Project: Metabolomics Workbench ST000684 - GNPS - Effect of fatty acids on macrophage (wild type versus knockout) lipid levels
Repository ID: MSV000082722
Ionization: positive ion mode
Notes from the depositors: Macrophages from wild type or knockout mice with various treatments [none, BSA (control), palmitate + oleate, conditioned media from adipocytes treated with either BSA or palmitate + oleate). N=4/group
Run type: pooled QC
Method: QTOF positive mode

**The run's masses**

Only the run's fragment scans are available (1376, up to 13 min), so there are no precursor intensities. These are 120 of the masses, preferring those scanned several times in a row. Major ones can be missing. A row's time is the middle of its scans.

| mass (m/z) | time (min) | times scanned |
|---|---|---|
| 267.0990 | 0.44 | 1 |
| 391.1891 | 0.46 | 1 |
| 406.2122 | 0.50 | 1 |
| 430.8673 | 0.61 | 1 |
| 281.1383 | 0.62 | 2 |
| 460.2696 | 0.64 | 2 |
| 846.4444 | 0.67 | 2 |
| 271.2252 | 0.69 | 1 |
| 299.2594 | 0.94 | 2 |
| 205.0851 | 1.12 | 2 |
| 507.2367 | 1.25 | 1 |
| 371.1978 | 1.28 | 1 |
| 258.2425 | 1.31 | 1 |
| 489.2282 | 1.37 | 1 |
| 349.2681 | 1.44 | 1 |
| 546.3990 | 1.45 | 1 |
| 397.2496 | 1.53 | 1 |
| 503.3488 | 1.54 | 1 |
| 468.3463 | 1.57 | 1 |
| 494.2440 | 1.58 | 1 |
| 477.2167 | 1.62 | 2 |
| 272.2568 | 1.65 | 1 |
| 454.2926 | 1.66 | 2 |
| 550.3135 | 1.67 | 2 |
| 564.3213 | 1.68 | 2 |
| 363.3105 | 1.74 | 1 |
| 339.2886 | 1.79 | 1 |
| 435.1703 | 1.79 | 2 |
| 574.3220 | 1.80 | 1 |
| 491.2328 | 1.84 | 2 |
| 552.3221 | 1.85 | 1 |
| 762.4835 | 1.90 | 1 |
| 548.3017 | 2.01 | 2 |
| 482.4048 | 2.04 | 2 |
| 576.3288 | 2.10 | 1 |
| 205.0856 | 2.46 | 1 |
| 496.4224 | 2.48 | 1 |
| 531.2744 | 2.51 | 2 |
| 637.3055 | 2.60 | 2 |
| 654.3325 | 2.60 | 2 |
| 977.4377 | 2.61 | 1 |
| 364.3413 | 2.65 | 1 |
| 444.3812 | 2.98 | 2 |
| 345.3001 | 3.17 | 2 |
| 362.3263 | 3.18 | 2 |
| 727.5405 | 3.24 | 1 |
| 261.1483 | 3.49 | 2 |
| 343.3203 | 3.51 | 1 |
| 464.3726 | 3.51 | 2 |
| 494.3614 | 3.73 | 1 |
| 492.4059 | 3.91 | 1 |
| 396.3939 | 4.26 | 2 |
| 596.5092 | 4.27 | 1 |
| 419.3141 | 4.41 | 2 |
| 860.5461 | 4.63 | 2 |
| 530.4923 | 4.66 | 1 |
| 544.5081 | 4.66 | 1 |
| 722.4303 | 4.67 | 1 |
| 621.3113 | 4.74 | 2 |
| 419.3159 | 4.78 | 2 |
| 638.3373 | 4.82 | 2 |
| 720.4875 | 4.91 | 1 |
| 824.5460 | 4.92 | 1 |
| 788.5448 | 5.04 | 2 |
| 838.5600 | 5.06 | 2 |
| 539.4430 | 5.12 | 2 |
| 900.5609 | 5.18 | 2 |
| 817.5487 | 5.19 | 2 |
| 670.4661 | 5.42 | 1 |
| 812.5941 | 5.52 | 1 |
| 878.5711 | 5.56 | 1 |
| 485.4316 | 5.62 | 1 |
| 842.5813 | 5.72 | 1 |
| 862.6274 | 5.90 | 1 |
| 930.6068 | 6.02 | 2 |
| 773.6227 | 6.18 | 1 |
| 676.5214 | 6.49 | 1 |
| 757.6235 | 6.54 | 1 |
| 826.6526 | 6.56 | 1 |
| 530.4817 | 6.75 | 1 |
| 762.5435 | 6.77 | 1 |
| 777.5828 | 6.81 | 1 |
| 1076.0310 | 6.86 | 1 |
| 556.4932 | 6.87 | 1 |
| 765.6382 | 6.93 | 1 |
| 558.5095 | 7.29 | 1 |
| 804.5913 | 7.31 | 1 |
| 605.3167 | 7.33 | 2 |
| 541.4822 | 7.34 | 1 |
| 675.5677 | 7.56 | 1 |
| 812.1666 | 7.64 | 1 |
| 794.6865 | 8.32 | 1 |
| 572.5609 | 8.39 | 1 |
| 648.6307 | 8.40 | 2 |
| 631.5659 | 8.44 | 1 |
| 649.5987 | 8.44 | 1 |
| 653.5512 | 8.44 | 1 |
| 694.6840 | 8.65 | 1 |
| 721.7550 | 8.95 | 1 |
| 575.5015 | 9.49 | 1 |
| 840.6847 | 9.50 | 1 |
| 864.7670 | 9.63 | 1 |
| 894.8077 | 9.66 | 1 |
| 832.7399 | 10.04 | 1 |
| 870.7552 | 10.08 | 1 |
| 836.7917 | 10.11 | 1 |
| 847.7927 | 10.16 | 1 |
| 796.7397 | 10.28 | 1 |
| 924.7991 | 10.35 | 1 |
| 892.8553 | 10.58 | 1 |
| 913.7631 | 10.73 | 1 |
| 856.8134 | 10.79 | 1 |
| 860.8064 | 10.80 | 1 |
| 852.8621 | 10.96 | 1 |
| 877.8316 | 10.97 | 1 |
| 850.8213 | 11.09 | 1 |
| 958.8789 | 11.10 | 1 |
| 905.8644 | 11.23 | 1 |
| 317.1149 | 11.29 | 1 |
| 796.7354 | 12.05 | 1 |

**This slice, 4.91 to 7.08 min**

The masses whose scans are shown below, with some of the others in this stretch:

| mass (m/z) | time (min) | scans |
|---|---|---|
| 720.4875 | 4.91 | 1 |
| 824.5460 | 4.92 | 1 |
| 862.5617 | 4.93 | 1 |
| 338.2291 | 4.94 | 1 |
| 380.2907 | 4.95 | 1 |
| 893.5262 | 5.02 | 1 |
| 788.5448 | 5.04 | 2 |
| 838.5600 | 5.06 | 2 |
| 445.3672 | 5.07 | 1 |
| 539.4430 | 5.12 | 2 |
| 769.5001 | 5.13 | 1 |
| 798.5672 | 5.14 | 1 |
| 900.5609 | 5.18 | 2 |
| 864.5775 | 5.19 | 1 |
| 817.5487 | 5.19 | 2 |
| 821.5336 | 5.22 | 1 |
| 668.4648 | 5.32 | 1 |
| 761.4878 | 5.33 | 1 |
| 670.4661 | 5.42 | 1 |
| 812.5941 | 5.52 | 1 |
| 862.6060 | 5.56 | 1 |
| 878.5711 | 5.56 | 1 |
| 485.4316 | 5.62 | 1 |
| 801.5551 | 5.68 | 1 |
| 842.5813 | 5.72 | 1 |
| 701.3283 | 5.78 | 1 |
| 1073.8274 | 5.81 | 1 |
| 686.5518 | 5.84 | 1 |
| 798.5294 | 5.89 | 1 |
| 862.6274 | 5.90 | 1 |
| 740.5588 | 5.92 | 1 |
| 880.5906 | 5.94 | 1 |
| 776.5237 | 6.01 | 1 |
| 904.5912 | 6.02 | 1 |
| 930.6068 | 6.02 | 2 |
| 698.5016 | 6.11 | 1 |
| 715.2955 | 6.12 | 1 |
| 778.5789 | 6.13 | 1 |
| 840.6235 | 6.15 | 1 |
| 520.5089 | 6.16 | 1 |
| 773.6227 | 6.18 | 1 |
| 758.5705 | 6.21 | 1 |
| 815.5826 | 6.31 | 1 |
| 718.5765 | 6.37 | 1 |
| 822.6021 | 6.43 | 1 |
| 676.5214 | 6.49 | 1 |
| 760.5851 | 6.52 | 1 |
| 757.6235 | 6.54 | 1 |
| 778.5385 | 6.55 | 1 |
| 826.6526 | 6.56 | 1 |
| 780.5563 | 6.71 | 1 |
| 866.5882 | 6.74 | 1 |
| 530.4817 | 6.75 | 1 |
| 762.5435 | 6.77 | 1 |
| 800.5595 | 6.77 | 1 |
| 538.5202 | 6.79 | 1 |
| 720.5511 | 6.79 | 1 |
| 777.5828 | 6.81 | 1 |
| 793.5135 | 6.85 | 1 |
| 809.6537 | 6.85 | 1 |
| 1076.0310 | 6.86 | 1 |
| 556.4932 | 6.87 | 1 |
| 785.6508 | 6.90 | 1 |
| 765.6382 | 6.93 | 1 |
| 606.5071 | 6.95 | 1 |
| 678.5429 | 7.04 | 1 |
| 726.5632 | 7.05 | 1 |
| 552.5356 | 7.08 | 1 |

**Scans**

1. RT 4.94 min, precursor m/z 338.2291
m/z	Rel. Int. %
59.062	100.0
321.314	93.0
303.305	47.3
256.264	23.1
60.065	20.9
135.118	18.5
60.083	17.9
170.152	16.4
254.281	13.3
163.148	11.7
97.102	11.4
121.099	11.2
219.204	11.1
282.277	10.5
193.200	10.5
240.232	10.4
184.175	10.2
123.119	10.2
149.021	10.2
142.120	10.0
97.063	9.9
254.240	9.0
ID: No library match. No confident formula.

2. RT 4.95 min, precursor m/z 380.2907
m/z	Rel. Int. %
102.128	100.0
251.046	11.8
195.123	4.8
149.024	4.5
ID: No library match. Ranked ion formulas (unconfirmed): C21H38N3O3+, score 0.25. Fragments with one fitting formula: 102.128 C6H16N+.

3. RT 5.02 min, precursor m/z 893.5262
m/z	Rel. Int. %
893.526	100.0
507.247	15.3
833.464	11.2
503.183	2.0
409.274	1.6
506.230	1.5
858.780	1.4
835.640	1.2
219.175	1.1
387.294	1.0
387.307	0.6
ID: Ion formula probably C50H79NaO10P+.

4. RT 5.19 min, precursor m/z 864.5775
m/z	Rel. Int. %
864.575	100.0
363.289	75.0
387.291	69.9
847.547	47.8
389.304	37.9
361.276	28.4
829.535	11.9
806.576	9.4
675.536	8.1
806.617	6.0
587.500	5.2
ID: The ion is C48H83NO10P+. Estimated probability 0.97.

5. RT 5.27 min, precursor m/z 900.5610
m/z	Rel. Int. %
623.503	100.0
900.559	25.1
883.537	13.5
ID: Likely formula C47H79O13P ([M+NH4]+, ion C47H83NO13P+). Estimated probability 1.00. Class: Glycerophospholipids.

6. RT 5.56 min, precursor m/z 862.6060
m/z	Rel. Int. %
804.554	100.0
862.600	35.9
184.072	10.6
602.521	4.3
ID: Ion formula probably C46H86NO13+. What was isolated is the M+2 isotope of that ion.

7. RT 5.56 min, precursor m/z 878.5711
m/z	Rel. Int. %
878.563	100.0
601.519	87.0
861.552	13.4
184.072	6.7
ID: [M+NH4]+ of PI 36:3, C45H81O13P (rule-based lipid annotation). Only the total of carbons and double bonds is known.

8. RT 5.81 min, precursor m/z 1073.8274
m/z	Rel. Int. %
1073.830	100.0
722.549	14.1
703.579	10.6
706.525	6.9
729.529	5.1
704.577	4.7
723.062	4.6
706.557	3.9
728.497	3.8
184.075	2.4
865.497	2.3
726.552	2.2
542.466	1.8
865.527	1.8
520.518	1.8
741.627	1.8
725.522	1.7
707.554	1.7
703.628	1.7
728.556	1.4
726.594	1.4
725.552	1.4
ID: Ion formula probably C63H114N2O9P+. Estimated probability 0.52.

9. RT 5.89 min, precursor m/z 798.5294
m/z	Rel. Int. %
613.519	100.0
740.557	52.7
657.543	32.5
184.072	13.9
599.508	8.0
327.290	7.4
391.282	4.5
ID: phosphatidylserine; PS 37:4; C43H76NO10P; [M+H]+. Sum composition; the individual chains are not resolved.

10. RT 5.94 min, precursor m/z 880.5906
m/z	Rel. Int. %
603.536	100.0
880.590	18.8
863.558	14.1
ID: The ion is C45H87NO13P+. Estimated probability 1.00. Class: Glycerophospholipids.

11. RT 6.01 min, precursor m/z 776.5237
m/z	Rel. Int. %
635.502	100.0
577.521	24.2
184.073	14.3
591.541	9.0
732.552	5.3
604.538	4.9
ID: The ion is C44H75NO8P+. Estimated probability 0.97.

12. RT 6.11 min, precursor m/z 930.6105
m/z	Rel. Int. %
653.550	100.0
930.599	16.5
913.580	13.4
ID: phosphatidylinositol; PI 40:5; C49H85O13P; [M+NH4]+.

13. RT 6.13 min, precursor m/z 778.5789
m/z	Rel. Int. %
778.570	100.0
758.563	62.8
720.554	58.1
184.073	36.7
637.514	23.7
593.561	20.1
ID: The ion is best explained as C45H81NO7P+.

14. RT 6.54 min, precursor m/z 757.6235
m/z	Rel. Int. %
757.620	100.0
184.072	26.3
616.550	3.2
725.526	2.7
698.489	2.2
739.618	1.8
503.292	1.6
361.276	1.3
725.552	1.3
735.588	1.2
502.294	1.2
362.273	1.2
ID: [M+H]+ of SM 38:2;O2, C43H85N2O6P (rule-based lipid annotation).

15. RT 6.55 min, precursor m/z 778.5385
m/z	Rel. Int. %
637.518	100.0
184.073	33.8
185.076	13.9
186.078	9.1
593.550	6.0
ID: The ion is C44H77NO8P+. Estimated probability 0.91.

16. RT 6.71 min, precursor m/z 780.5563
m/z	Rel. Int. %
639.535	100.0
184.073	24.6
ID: The ion is C44H79NO8P+. Estimated probability 1.00. Class: Glycerophospholipids.

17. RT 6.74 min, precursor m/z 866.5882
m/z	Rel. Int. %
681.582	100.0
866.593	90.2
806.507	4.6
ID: Lipid: PS 42:5 (C48H84NO10P, [M+H]+). Only the total of carbons and double bonds is known.

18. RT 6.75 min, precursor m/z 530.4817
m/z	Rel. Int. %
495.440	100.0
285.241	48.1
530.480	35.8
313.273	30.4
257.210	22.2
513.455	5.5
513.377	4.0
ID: Ion formula probably C31H64NO5+.

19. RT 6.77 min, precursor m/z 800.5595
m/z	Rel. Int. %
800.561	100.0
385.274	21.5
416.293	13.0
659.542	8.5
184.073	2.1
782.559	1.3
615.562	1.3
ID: The ion is C47H79NO7P+. Estimated probability 0.99.

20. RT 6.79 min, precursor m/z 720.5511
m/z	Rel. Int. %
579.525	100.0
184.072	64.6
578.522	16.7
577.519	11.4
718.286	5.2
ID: The ion is C39H79NO8P+. Estimated probability 1.00.

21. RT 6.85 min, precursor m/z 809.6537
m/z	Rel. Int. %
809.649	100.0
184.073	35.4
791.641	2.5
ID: Likely formula C47H89N2O6P ([M+H]+, ion C47H90N2O6P+). Estimated probability 0.99.

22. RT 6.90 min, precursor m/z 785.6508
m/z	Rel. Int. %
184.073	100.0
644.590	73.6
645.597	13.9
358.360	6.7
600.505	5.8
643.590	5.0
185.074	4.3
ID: SM 40:2;O2, C45H89N2O6P, [M+H]+; sphingomyelin by its class-specific fragments. Only the total of carbons and double bonds is known.

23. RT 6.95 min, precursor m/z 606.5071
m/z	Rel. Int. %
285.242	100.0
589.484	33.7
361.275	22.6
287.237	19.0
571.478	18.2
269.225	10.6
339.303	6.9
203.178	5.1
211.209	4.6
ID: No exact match. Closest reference: DG 38:4 ([M+NH4]+ 662.5718), shifted by -56.0626 (-C4H8). Ion C37H68NO5+, neutral C37H64O5. The scaffold is a hypothesis.

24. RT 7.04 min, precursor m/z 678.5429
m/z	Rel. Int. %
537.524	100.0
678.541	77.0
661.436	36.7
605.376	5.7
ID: The ion is C37H77NO7P+. Estimated probability 0.98.

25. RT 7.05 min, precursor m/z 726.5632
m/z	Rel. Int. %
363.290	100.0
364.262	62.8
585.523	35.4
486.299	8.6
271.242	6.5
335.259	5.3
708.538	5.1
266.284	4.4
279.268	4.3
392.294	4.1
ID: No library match. Ranked ion formulas (unconfirmed): C38H81NO9P+, score 0.21.

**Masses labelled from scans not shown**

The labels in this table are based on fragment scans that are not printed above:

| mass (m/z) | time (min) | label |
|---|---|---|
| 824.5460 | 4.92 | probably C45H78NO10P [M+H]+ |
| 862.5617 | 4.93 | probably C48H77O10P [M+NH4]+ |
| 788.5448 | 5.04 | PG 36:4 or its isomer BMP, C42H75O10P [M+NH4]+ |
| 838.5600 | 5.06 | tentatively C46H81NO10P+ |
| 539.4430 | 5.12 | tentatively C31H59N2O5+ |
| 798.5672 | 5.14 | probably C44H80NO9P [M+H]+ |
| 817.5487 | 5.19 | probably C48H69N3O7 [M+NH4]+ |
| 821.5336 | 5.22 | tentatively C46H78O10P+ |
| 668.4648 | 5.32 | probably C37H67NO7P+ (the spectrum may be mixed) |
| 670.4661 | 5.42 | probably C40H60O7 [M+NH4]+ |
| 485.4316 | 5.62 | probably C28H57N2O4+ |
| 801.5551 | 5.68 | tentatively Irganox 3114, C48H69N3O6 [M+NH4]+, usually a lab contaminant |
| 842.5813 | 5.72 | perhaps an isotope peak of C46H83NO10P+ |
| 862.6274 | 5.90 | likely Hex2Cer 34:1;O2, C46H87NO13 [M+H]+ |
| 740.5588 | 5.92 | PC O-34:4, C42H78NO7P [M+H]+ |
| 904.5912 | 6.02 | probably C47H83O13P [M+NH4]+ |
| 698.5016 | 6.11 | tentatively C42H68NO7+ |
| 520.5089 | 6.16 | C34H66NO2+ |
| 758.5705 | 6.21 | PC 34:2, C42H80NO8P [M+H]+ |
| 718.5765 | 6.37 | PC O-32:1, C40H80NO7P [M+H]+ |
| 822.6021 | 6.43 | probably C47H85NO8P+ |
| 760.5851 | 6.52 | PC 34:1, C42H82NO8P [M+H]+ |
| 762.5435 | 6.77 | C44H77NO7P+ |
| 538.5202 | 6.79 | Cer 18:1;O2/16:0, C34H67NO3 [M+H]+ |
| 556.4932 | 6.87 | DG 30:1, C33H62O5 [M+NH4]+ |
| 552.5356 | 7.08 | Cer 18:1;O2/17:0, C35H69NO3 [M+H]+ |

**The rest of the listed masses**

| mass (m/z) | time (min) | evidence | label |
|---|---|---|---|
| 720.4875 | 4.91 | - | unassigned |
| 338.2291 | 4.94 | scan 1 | unassigned |
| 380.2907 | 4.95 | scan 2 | unassigned |
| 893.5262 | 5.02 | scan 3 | tentatively C50H79NaO10P+ |
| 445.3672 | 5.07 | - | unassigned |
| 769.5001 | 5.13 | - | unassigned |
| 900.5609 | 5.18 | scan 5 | probably C47H79O13P [M+NH4]+ |
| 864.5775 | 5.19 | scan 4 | C48H83NO10P+ |
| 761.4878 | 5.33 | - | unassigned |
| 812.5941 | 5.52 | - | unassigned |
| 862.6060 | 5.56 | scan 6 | perhaps an isotope peak of C46H86NO13+ |
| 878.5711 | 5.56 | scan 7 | PI 36:3, C45H81O13P [M+NH4]+ |
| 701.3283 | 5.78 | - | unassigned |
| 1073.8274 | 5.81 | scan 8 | tentatively C63H114N2O9P+ |
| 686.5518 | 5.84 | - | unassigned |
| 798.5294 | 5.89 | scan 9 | PS 37:4, C43H76NO10P [M+H]+ |
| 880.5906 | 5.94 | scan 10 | C45H87NO13P+ |
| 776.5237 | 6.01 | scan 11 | C44H75NO8P+ |
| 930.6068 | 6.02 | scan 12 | PI 40:5, C49H85O13P [M+NH4]+ |
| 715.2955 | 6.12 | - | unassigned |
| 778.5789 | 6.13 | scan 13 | C45H81NO7P+ |
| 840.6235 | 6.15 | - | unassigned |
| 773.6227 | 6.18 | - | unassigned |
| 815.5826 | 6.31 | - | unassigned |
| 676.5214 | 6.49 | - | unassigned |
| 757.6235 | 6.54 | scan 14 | SM 38:2;O2, C43H85N2O6P [M+H]+ |
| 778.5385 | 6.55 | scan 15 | C44H77NO8P+ |
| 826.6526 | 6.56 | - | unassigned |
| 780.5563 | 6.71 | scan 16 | C44H79NO8P+ |
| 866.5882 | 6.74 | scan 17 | PS 42:5, C48H84NO10P [M+H]+ |
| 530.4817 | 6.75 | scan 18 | tentatively C31H64NO5+ |
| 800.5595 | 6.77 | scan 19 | C47H79NO7P+ |
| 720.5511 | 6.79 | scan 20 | C39H79NO8P+ |
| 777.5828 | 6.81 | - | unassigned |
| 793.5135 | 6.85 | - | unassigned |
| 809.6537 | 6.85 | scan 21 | probably C47H89N2O6P [M+H]+ |
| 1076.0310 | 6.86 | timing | probably [2M+H]+ of the molecule that gives 538.5202 (Cer 18:1;O2/16:0) |
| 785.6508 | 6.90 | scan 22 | SM 40:2;O2, C45H89N2O6P [M+H]+ |
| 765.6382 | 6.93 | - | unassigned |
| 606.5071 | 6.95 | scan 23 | probably C37H64O5 [M+NH4]+ |
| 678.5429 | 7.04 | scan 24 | C37H77NO7P+ |
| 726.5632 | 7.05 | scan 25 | unassigned |

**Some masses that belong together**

- At 6.79 min, 2 masses probably come from one molecule, Cer 18:1;O2/16:0 (C34H67NO3): 538.5202 [M+H]+ and 1076.0310 [2M+H]+.